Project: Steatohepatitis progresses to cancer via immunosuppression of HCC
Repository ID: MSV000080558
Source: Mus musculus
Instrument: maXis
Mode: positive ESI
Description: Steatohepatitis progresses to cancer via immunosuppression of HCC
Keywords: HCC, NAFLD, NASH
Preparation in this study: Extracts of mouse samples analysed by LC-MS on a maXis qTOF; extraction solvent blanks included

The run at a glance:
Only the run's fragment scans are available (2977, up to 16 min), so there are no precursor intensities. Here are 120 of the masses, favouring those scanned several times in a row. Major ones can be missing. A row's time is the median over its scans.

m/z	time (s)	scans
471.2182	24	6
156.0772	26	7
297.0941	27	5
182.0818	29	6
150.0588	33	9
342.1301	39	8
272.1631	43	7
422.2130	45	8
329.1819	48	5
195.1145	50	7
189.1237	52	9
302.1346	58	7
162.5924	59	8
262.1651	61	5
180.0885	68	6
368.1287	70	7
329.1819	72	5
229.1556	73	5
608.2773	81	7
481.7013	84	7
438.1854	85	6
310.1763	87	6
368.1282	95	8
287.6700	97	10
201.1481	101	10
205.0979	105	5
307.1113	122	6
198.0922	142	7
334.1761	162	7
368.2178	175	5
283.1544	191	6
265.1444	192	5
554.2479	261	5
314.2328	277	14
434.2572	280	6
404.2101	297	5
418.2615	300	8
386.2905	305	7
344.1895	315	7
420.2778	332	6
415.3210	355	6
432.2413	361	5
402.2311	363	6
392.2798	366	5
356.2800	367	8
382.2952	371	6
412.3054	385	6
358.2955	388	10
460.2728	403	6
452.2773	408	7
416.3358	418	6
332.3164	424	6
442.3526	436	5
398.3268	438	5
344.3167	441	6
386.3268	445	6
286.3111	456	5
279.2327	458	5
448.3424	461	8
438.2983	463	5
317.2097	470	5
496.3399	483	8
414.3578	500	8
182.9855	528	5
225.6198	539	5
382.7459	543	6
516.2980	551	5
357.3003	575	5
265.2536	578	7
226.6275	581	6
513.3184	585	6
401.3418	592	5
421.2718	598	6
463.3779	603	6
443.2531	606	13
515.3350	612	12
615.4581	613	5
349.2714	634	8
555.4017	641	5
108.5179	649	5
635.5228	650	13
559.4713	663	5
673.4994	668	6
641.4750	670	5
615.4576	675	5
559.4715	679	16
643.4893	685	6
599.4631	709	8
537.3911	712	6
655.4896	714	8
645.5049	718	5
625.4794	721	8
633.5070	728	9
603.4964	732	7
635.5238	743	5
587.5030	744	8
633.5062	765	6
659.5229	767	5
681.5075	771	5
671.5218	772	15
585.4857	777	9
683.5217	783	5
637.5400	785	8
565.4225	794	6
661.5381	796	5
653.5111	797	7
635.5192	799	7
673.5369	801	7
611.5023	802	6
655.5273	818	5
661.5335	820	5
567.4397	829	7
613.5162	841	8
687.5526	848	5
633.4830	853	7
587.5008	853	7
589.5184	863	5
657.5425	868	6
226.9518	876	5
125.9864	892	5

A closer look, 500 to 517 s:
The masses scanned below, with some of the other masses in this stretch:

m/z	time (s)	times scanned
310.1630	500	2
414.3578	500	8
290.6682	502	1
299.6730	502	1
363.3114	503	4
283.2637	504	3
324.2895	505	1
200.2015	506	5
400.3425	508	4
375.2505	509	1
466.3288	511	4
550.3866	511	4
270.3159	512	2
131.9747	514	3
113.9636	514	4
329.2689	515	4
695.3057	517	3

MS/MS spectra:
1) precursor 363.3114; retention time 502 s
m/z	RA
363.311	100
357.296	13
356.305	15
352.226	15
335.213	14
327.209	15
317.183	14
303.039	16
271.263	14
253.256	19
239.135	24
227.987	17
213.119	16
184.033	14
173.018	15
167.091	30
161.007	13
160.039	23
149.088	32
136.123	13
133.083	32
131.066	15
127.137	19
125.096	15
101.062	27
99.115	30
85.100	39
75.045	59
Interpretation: Best ion formula, uncertain: C20H43O5+. A better scan would help confirm this. Much of the strong signal is not assigned to this ion.

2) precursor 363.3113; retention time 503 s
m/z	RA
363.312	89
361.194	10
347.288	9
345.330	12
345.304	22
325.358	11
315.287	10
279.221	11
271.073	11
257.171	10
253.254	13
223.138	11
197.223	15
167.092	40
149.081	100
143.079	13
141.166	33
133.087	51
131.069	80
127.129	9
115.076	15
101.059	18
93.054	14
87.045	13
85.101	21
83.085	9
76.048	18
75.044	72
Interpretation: Best ion formula, uncertain: C20H43O5+. A better scan would help confirm this. (p = 0.82).
Ranked candidates for C20H42O5 [M+H]+: 3-heptoxy-2-(1-heptoxy-3-hydroxypropan-2-yl)oxypropan-1-ol, CCCCCCCOCC(CO)OC(CO)COCCCCCCC, p=0.11 | 3-(2-hydroxy-3-tetradecoxypropoxy)propane-1,2-diol, CCCCCCCCCCCCCCOCC(O)COCC(O)CO, p=0.10 | 3,6,9,12-Tetraoxatetracosan-1-ol, CCCCCCCCCCCCOCCOCCOCCOCCO, p=0.08 | 2-[2-[2-[2-(4-methylundecoxy)ethoxy]ethoxy]ethoxy]ethanol, CCCCCCCC(C)CCCOCCOCCOCCOCCO, p=0.03 | 1-heptoxy-3-(3-heptoxy-2-hydroxypropoxy)propan-2-ol, CCCCCCCOCC(O)COCC(O)COCCCCCCC, p=0.03 | other, p=0.65
Annotated peaks: 75.044 C3H7O2+ | 83.085 C6H11+ | 85.101 C6H13+ | 87.045 C4H7O2+ | 93.054 C3H9O3+ | 101.059 C5H9O2+ | 115.076 C6H11O2+ | 149.081 C6H13O4+ | 167.092 C6H15O5+ | 253.254 C17H33O+ | 363.312 C20H43O5+ (precursor)

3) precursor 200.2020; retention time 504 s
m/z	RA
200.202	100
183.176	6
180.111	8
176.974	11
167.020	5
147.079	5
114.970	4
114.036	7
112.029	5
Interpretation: Best ion formula, uncertain: C12H26NO+. A better scan would help confirm this.

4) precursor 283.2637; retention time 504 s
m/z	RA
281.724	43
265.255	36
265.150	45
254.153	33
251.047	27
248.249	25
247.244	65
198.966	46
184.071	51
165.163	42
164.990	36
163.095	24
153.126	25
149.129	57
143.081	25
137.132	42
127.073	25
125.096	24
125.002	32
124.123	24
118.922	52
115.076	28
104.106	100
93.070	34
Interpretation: Mass differences fit 2 H2O to 247.244. By mass alone: 137.132 C10H17+, 115.076 C6H11O2+. No confident formula. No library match.

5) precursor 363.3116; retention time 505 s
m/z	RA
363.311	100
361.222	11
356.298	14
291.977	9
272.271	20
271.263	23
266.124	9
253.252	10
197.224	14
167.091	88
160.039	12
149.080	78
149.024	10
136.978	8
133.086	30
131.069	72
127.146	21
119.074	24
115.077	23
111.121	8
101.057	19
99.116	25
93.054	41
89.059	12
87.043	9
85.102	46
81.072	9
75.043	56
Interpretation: [M+H]+ of C20H42O5; a weak lead is 3-(2-hydroxy-3-tetradecoxypropoxy)propane-1,2-diol, CCCCCCCCCCCCCCOCC(O)COCC(O)CO or something close to it. (p = 0.51). Likely class: Glycerolipids.
Ranked candidates for C20H42O5 [M+H]+: 3-(2-hydroxy-3-tetradecoxypropoxy)propane-1,2-diol, CCCCCCCCCCCCCCOCC(O)COCC(O)CO, p=0.41 | other, p=0.59
Annotated peaks: 75.043 C3H7O2+ | 85.102 C6H13+ | 87.043 C4H7O2+ | 93.054 C3H9O3+ | 99.116 C7H15+ | 149.080 C6H13O4+ | 167.091 C6H15O5+ | 253.252 C17H33O+ | 271.263 C17H35O2+ | 363.311 C20H43O5+ (precursor)

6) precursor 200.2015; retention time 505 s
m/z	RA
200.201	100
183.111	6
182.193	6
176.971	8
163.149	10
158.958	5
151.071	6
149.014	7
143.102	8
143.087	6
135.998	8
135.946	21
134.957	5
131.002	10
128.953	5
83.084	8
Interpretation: Best ion formula, uncertain: C12H26NO+. A better scan would help confirm this.

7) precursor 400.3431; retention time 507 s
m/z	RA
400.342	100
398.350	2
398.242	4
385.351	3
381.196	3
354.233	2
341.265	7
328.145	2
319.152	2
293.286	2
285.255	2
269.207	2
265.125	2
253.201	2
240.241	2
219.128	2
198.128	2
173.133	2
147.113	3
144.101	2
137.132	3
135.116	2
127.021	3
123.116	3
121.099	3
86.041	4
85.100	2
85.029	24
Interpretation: Ion formula C23H46NO4+; adduct and structure open.

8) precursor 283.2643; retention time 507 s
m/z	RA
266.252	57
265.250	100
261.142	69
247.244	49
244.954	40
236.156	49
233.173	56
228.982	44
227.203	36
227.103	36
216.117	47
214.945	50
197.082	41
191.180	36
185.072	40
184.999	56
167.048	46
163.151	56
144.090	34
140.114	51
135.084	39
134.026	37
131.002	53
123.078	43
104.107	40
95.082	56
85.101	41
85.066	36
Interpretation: Best ion formula, uncertain: C18H35O2+. Much of the strong signal is not assigned to this ion.

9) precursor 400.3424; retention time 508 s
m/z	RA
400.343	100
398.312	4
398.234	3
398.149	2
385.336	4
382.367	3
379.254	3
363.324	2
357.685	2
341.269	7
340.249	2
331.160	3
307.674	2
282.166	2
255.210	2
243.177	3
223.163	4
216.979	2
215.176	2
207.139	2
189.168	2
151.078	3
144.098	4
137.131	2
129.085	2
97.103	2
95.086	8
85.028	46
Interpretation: Ion formula C23H46NO4+; adduct and structure open. (p = 1.00).
Annotated peaks: 85.028 C4H5O2+ | 95.086 C7H11+ | 207.139 C13H19O2+ | 341.269 C20H37O4+ | 400.343 C23H46NO4+ (precursor)

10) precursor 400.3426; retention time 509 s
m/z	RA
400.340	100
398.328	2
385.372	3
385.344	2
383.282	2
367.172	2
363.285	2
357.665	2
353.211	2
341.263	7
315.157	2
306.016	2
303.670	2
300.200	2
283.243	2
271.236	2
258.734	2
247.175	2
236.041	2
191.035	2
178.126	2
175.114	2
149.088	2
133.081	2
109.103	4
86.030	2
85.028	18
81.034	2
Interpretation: Ion formula C23H46NO4+; adduct and structure open.

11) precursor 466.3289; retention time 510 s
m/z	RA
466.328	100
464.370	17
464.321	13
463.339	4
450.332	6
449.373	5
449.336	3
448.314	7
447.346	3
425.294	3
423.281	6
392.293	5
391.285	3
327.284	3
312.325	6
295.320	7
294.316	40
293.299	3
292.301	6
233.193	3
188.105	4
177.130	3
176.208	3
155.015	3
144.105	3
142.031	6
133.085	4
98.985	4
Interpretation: Ion formula C23H49NO6P+; adduct and structure open.

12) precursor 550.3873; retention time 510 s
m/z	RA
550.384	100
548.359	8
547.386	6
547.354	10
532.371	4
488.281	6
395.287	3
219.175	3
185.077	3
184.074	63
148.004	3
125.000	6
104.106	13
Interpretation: [M+H]+ of LPC 20:1, C28H56NO7P (rule-based lipid annotation).
Annotated peaks: 104.106 C5H14NO+ | 125.000 C2H6O4P+ | 184.074 C5H15NO4P+ | 219.175 C15H23O+ | 550.384 C28H57NO7P+ (precursor)

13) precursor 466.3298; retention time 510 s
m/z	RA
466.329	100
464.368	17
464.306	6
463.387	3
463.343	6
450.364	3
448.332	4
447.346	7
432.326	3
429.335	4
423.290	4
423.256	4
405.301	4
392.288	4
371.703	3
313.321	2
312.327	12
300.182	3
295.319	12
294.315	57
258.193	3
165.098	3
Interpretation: Likely the lipid LPE O-18:1 (C23H48NO6P, [M+H]+). (p = 0.75).
Annotated peaks: 294.315 C20H40N+ | 312.327 C20H42NO+ | 423.290 C21H44O6P+ | 466.329 C23H49NO6P+ (precursor)

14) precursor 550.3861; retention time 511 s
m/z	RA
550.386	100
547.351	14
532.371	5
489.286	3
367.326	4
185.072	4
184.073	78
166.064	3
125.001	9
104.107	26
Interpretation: Lipid: LPC 20:1 (C28H56NO7P, [M+H]+).
Annotated peaks: 104.107 C5H14NO+ | 125.001 C2H6O4P+ | 166.064 C5H13NO3P+ | 184.073 C5H15NO4P+ | 550.386 C28H57NO7P+ (precursor)

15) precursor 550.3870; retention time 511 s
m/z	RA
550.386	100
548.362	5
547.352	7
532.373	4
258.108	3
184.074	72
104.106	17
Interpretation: [M+H]+ of LPC 20:1, C28H56NO7P (rule-based lipid annotation).
Annotated peaks: 104.106 C5H14NO+ | 184.074 C5H15NO4P+ | 550.386 C28H57NO7P+ (precursor)

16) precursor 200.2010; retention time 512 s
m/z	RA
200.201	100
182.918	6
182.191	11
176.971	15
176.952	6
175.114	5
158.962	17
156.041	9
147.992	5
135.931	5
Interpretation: Best ion formula, uncertain: C12H26NO+.

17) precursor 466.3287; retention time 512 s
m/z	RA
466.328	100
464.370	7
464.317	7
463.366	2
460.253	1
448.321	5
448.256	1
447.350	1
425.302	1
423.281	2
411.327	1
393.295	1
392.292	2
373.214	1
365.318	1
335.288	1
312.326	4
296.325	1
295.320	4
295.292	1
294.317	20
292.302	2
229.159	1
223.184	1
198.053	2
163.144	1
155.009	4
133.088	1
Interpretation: Likely the lipid LPE O-18:1 (C23H48NO6P, [M+H]+). (p = 0.70).
Annotated peaks: 198.053 C5H13NO5P+ | 229.159 C16H21O+ | 294.317 C20H40N+ | 312.326 C20H42NO+ | 365.318 C20H46O3P+ | 392.292 C20H43NO4P+ | 425.302 C21H46O6P+ | 448.321 C23H47NO5P+ | 466.328 C23H49NO6P+ (precursor)

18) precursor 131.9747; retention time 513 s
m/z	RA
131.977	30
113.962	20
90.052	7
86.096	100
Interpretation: Reads as iron adduct ion (FeC2H6NO2+). A better scan would help confirm this. (p = 0.93)

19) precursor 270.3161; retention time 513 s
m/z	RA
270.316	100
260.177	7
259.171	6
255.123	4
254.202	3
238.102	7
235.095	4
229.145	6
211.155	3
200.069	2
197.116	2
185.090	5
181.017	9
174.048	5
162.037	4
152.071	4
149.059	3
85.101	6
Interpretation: Best ion formula, uncertain: C18H40N+.

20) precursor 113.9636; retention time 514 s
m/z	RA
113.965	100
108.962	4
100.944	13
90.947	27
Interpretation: Likely inorganic or metal-containing ion. (p = 0.80)

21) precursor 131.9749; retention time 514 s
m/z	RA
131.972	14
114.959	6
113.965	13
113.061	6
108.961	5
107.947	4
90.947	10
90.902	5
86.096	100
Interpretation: Reads as iron adduct ion (FeC2H6NO2+). (p = 0.95)

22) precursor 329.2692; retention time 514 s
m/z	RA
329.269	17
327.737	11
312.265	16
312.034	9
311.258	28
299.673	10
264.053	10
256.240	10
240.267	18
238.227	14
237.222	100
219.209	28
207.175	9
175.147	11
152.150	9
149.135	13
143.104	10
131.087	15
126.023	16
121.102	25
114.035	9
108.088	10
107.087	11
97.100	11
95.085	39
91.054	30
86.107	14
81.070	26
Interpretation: Ion formula C19H37O4+; adduct and structure open. (p = 0.99).
Annotated peaks: 81.070 C6H9+ | 91.054 C7H7+ | 95.085 C7H11+ | 107.087 C8H11+ | 121.102 C9H13+ | 219.209 C16H27+ | 237.222 C16H29O+ | 311.258 C19H35O3+ | 329.269 C19H37O4+ (precursor)

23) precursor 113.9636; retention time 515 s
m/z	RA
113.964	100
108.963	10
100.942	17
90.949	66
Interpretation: Reads as iron adduct ion (FeC2H4NO+). (p = 0.96)

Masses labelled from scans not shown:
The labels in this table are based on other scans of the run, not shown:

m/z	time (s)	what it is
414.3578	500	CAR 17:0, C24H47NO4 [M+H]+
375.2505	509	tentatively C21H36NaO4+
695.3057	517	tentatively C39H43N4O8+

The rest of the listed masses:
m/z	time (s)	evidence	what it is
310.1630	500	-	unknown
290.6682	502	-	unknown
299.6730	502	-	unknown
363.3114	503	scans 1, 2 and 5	tentatively 3-(2-hydroxy-3-tetradecoxypropoxy)propane-1,2-diol or an isomer, C20H42O5 [M+H]+, usually a lab contaminant
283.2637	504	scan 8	tentatively C18H35O2+ (the spectrum may be mixed)
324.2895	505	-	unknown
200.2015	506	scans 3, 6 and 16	tentatively C12H26NO+
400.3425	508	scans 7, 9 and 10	probably C23H46NO4+
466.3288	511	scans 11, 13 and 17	likely LPE O-18:1, C23H48NO6P [M+H]+
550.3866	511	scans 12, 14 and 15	LPC 20:1, C28H56NO7P [M+H]+
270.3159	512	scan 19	tentatively C18H40N+
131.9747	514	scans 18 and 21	probably an iron adduct ion
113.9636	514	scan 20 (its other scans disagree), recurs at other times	probably an inorganic or metal-containing ion (perhaps background, or a peak's tail)
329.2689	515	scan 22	C19H37O4+